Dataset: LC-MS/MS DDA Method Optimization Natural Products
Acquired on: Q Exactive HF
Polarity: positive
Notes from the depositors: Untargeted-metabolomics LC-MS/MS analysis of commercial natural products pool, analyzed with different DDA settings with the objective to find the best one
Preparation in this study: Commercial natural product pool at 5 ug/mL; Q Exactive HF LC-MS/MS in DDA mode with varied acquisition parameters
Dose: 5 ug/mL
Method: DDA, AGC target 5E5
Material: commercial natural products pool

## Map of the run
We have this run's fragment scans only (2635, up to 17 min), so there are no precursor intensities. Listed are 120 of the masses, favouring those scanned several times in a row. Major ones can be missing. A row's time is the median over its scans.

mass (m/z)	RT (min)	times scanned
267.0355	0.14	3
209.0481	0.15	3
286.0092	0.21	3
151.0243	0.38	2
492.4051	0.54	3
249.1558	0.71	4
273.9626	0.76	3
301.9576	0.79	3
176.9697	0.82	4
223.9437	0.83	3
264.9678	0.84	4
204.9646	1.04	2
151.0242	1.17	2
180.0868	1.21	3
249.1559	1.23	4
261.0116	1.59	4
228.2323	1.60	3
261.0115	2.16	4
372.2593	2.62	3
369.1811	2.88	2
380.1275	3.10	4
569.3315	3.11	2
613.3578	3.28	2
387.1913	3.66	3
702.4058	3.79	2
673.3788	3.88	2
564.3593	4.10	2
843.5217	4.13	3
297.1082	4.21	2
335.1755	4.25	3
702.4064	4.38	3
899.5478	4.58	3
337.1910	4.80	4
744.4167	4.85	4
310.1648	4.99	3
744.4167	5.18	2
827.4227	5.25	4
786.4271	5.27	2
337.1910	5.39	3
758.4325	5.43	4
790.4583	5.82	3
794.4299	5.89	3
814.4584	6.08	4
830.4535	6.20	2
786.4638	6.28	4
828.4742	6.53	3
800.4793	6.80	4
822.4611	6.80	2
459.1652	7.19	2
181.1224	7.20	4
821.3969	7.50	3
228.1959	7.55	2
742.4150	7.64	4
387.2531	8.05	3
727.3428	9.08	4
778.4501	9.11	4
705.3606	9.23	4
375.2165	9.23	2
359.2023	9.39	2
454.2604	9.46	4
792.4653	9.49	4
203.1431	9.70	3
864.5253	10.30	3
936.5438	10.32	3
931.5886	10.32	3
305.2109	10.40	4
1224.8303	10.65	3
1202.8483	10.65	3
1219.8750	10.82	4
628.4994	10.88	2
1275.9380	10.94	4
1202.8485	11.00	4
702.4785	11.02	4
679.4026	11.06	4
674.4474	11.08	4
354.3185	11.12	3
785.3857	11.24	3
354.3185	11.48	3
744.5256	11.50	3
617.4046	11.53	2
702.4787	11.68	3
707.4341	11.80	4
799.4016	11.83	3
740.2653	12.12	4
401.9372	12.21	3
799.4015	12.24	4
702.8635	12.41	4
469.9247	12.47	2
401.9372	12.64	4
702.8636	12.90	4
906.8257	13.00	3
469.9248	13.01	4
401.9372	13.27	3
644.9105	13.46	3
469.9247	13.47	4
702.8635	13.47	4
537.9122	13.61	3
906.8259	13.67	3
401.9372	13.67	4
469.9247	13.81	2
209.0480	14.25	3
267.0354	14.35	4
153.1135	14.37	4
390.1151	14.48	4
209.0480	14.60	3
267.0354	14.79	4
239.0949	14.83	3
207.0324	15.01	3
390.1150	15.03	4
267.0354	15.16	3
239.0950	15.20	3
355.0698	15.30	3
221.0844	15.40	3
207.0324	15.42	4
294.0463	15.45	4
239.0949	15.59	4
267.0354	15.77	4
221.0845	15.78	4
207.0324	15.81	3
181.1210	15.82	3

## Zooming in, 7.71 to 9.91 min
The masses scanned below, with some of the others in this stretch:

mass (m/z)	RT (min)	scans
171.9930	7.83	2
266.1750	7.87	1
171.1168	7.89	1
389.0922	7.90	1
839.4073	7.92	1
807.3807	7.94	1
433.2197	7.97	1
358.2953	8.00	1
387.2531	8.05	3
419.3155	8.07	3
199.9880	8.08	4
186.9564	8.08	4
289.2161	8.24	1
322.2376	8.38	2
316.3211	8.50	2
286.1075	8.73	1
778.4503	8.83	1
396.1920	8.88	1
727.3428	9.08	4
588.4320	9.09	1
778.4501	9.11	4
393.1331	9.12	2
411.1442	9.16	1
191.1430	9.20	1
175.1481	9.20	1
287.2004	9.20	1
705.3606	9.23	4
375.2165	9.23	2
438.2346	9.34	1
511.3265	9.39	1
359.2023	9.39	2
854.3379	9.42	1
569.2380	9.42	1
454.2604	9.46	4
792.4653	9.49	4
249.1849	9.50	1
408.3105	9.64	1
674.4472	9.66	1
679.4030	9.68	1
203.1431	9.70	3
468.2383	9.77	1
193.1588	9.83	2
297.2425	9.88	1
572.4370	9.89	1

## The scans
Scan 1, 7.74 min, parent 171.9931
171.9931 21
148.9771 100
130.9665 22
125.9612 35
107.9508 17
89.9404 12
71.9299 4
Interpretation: Reads as inorganic or metal-containing ion.

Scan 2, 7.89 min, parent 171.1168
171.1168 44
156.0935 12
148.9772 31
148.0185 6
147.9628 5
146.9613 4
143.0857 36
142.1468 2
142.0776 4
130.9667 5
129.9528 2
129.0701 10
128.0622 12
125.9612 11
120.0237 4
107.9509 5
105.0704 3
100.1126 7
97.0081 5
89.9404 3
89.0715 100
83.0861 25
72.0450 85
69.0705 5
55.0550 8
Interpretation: The ion is C13H15+. A better scan would help confirm this.

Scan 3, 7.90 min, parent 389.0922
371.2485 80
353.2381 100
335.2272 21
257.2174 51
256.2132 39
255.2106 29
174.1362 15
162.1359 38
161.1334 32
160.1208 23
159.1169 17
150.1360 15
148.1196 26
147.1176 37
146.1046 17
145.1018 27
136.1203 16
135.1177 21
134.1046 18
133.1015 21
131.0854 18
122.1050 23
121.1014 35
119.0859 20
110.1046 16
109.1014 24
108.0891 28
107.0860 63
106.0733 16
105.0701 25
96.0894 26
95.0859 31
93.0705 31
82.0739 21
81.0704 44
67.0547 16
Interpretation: Reads as iron adduct ion (FeC18H23NO5+). A better scan would help confirm this.

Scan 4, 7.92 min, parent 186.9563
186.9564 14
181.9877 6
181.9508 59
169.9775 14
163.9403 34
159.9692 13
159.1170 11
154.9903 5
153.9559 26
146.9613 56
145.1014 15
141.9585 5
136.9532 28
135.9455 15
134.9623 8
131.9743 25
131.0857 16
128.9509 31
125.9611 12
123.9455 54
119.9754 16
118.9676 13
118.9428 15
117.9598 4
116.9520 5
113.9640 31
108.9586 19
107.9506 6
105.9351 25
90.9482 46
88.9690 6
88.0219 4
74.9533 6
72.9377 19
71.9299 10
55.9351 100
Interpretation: Reads as inorganic or metal-containing ion.

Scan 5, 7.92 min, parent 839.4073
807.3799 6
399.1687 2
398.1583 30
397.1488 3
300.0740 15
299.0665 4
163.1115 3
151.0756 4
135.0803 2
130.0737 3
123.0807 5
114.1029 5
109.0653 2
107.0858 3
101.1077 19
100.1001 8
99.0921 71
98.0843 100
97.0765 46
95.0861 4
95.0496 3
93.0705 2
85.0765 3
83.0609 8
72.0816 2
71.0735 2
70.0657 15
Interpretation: [M+H]+ of C43H58N4O13; a weak lead is COC1C=COC2(C)Oc3c(C)c(O)c4c(O)c(c(C=NN5CCN(C)CC5)c(O)c4c3C2=O)NC(=O)C(CO)=CC=CC(C)C(O)C(C)C(O)C(C)C(OC(C)=O)C1C or something close to it. Likely class: Naphthofurans.
Annotated peaks:
  70.0657 = C4H8N+
  83.0609 = C4H7N2+
  95.0861 = C7H11+
  97.0765 = C5H9N2+
  99.0921 = C5H11N2+
  101.1077 = C5H13N2+
  114.1029 = C5H12N3+
  123.0807 = C8H11O+
  151.0756 = C9H11O2+
  299.0665 = C15H11N2O5+
  300.0740 = C15H12N2O5+•
  807.3799 = C42H55N4O12+ loss of CH4O

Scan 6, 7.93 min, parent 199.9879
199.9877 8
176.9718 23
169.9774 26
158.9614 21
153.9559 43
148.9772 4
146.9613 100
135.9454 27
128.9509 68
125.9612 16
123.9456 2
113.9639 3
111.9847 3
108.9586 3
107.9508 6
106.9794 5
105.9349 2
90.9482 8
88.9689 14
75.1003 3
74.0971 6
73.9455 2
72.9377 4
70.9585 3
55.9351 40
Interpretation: Reads as inorganic or metal-containing ion.

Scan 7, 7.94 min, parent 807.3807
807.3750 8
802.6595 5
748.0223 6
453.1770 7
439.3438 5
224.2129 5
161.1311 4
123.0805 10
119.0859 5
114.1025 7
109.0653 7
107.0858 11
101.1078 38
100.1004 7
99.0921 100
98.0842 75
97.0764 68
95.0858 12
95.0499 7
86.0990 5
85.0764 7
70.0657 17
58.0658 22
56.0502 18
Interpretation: [M+H]+ of C42H54N4O12; a weak lead is COC1C=COC2(C)Oc3c4c(O)c5c(O)c(c(C=NN6CCN(C)CC6)c(O)c5c3C2=O)NC(=O)C(C)=CC=CC(C)C(O)C(C)C(O)C(C)C(OC(C)=O)C41C or something close to it. Likely class: Naphthofurans.
Possible structures for C42H54N4O12 [M+H]+ (probability):
  CC(=O)OC1C(C)C(O)C=COC2(C)Oc3c(C)c(O)c4c(c3C2=O)C(=O)C(C=NN2CCN(C)CC2)=C(NC(=O)C(C)=CC=CC(C)C(O)C(C)C(O)C1C)C4=O (in silico): 4%
  COC1C=COC2(C)Oc3c4c(O)c5c(O)c(c(C=NN6CCN(C)CC6)c(O)c5c3C2=O)NC(=O)C(C)=CC=CC(C)C(O)C(C)C(O)C(C)C(OC(C)=O)C41C: 4%
  COC1C=COC2(C)Oc3c(C)c(O)c4c(c3C2=O)C(=O)c2c(NN3CCN(C)CC3)c(c(=O)[nH]c2=C4O)=CC=CC(C)C(O)C(C)C(O)C(C)C(OC(C)=O)C1C: 3%
  not listed: 89%
Annotated peaks:
  56.0502 = C3H6N+
  58.0658 = C3H8N+
  70.0657 = C4H8N+
  85.0764 = C4H9N2+
  95.0499 = C6H7O+
  95.0858 = C7H11+
  97.0764 = C5H9N2+
  99.0921 = C5H11N2+
  101.1078 = C5H13N2+
  107.0858 = C8H11+
  109.0653 = C7H9O+
  114.1025 = C5H12N3+
  119.0859 = C9H11+
  123.0805 = C8H11O+
  224.2129 = C13H26N3+
  807.3750 = precursor

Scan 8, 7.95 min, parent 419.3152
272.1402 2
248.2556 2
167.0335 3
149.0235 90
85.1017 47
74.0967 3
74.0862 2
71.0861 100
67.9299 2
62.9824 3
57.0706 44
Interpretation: Ion C26H43O4+, likely [M+H]+ of C26H42O4; structure open. Likely class: Benzene and substituted derivatives.
Annotated peaks:
  57.0706 = C4H9+
  71.0861 = C5H11+
  85.1017 = C6H13+
  149.0235 = C8H5O3+

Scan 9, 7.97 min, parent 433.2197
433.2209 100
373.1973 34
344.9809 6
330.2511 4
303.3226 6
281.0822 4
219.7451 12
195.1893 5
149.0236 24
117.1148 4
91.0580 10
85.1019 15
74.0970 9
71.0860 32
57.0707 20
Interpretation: The ion is C22H34NaO7+.

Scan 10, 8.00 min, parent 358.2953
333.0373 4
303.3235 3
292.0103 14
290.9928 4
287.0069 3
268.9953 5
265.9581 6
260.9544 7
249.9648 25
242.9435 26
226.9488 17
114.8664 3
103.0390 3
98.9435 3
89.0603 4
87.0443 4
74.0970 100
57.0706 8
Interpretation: Tentative composition C20H40NO4+. A better scan would help confirm this.
Annotated peaks:
  57.0706 = C4H9+
  74.0970 = C4H12N+

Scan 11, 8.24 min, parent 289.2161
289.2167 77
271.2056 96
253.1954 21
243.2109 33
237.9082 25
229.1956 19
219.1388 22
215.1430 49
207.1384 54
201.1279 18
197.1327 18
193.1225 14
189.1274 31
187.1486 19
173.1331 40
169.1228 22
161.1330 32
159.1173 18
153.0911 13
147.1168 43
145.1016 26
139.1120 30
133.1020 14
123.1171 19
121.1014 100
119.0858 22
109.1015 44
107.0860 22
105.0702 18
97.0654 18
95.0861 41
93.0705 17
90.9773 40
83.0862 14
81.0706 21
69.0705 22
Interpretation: The ion is C19H29O2+.
Annotated peaks:
  69.0705 = C5H9+
  81.0706 = C6H9+
  83.0862 = C6H11+
  93.0705 = C7H9+
  95.0861 = C7H11+
  97.0654 = C6H9O+
  105.0702 = C8H9+
  107.0860 = C8H11+
  109.1015 = C8H13+
  119.0858 = C9H11+
  121.1014 = C9H13+
  123.1171 = C9H15+
  133.1020 = C10H13+
  139.1120 = C9H15O+
  145.1016 = C11H13+
  147.1168 = C11H15+
  153.0911 = C9H13O2+
  159.1173 = C12H15+
  161.1330 = C12H17+
  169.1228 = C10H17O2+
  173.1331 = C13H17+
  187.1486 = C14H19+
  189.1274 = C13H17O+
  193.1225 = C12H17O2+ loss of C7H12
  201.1279 = C14H17O+ loss of C5H12O
  207.1384 = C13H19O2+ loss of C6H10
  215.1430 = C15H19O+ loss of C4H10O
  219.1388 = C14H19O2+ loss of C5H10
  229.1956 = C17H25+ loss of C2H4O2
  243.2109 = C18H27+ loss of CH2O2
  253.1954 = C19H25+ loss of 2 H2O
  271.2056 = C19H27O+ loss of H2O
  289.2167 = precursor

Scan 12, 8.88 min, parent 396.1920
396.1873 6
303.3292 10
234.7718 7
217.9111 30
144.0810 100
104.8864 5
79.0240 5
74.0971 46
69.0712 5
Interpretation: Tentative composition C22H26N3O4+.
Annotated peaks:
  74.0971 = C4H12N+
  144.0810 = C10H10N+

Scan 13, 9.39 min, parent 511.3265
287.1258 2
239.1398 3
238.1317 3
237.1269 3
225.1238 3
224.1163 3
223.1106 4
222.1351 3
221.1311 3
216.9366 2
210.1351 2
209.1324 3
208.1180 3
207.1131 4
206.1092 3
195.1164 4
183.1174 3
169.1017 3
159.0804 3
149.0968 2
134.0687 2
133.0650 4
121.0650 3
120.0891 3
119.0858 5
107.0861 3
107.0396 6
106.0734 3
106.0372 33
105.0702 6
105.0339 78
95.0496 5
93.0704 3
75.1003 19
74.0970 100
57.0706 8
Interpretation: Small ions: 119.0858 C9H11+, 105.0702 C8H9+, 95.0496 C6H7O+. Formula: undetermined. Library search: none.

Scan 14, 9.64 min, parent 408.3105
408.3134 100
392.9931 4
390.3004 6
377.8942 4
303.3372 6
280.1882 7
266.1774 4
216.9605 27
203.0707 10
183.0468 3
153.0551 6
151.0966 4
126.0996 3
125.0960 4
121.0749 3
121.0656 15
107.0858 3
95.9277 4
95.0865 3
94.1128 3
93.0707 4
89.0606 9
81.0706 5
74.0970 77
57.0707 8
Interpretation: Tentative composition C24H42NO4+.
Annotated peaks:
  57.0707 = C4H9+
  74.0970 = C4H12N+
  81.0706 = C6H9+
  93.0707 = C7H9+
  95.0865 = C7H11+
  107.0858 = C8H11+
  121.0656 = C8H9O+
  125.0960 = C8H13O+
  151.0966 = C6H15O4+
  153.0551 = C8H9O3+
  203.0707 = C12H11O3+
  390.3004 = C24H40NO3+ loss of H2O
  408.3134 = precursor

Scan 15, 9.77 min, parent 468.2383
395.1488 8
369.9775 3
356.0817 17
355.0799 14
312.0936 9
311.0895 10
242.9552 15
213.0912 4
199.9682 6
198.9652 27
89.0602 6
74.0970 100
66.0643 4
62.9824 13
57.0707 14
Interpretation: Small ions: 89.0602 C4H9O2+, 74.0970 C4H12N+. Formula: undetermined. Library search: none.

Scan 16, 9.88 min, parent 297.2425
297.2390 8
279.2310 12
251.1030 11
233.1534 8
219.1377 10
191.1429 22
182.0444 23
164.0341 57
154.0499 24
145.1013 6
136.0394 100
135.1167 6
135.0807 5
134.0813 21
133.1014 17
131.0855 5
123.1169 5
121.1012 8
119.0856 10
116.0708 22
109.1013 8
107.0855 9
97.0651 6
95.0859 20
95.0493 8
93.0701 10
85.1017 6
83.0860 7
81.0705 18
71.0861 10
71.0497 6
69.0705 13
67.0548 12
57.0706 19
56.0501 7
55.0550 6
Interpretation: The ion is C18H33O3+. Some main peaks are unassigned, so the spectrum may be mixed.

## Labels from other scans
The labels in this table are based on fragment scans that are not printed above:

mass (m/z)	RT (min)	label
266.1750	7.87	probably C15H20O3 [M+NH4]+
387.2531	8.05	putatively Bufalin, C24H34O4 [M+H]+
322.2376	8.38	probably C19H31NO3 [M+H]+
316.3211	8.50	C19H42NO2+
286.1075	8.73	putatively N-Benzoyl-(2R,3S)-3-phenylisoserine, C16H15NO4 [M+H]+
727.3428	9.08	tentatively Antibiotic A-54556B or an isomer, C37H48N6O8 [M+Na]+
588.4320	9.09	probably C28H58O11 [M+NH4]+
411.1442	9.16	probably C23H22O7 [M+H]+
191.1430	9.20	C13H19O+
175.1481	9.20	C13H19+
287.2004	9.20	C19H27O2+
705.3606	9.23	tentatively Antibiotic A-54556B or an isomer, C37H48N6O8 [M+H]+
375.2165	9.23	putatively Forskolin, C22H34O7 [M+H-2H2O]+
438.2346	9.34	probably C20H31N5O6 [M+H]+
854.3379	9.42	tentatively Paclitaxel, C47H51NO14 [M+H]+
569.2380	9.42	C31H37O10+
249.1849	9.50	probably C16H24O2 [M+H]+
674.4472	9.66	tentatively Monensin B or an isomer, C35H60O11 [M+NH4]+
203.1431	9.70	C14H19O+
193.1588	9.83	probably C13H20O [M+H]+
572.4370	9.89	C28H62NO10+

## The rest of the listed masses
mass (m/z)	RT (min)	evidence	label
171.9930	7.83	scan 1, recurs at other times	probably an inorganic or metal-containing ion (perhaps background, or a peak's tail)
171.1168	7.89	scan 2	probably C13H15+
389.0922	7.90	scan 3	probably an iron adduct ion
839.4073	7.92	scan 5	tentatively COC1C=COC2(C)Oc3c(C)c(O)c4c(O)c(c(C=NN5CCN(C)CC5)c(O)c4c3C2=O)NC(=O)C(CO)=CC=CC(C)C(O)C(C)C(O)C(C)C(OC(C)=O)C1C or an isomer, C43H58N4O13 [M+H]+
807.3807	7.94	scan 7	tentatively COC1C=COC2(C)Oc3c4c(O)c5c(O)c(c(C=NN6CCN(C)CC6)c(O)c5c3C2=O)NC(=O)C(C)=CC=CC(C)C(O)C(C)C(O)C(C)C(OC(C)=O)C41C or an isomer, C42H54N4O12 [M+H]+
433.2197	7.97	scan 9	probably C22H34NaO7+
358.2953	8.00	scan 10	tentatively C20H40NO4+
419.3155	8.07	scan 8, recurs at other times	probably C26H42O4 [M+H]+ (perhaps background, or a peak's tail)
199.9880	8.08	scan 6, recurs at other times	probably an inorganic or metal-containing ion (perhaps background, or a peak's tail)
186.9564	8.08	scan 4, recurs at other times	probably an inorganic or metal-containing ion (perhaps background, or a peak's tail)
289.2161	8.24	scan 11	C19H29O2+
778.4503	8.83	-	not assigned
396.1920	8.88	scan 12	tentatively C22H26N3O4+
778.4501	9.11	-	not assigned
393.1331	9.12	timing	probably [M+H-H2O]+ of the molecule that gives 411.1442 (C23H22O7)
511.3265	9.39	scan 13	not assigned
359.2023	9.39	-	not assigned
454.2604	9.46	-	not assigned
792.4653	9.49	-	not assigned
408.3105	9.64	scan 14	tentatively C24H42NO4+
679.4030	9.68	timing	probably [M+Na]+ of the molecule that gives 674.4472 (tentatively Monensin B or an isomer)
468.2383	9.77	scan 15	not assigned
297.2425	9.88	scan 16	probably C18H33O3+ (the spectrum may be mixed)

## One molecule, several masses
- At 9.16 min, 2 masses probably come from one molecule, C23H22O7: 411.1442 [M+H]+ and 393.1331 [M+H-H2O]+.
- At 9.66 min, 2 masses probably come from one molecule, tentatively Monensin B or an isomer (C35H60O11): 674.4472 [M+NH4]+ and 679.4030 [M+Na]+.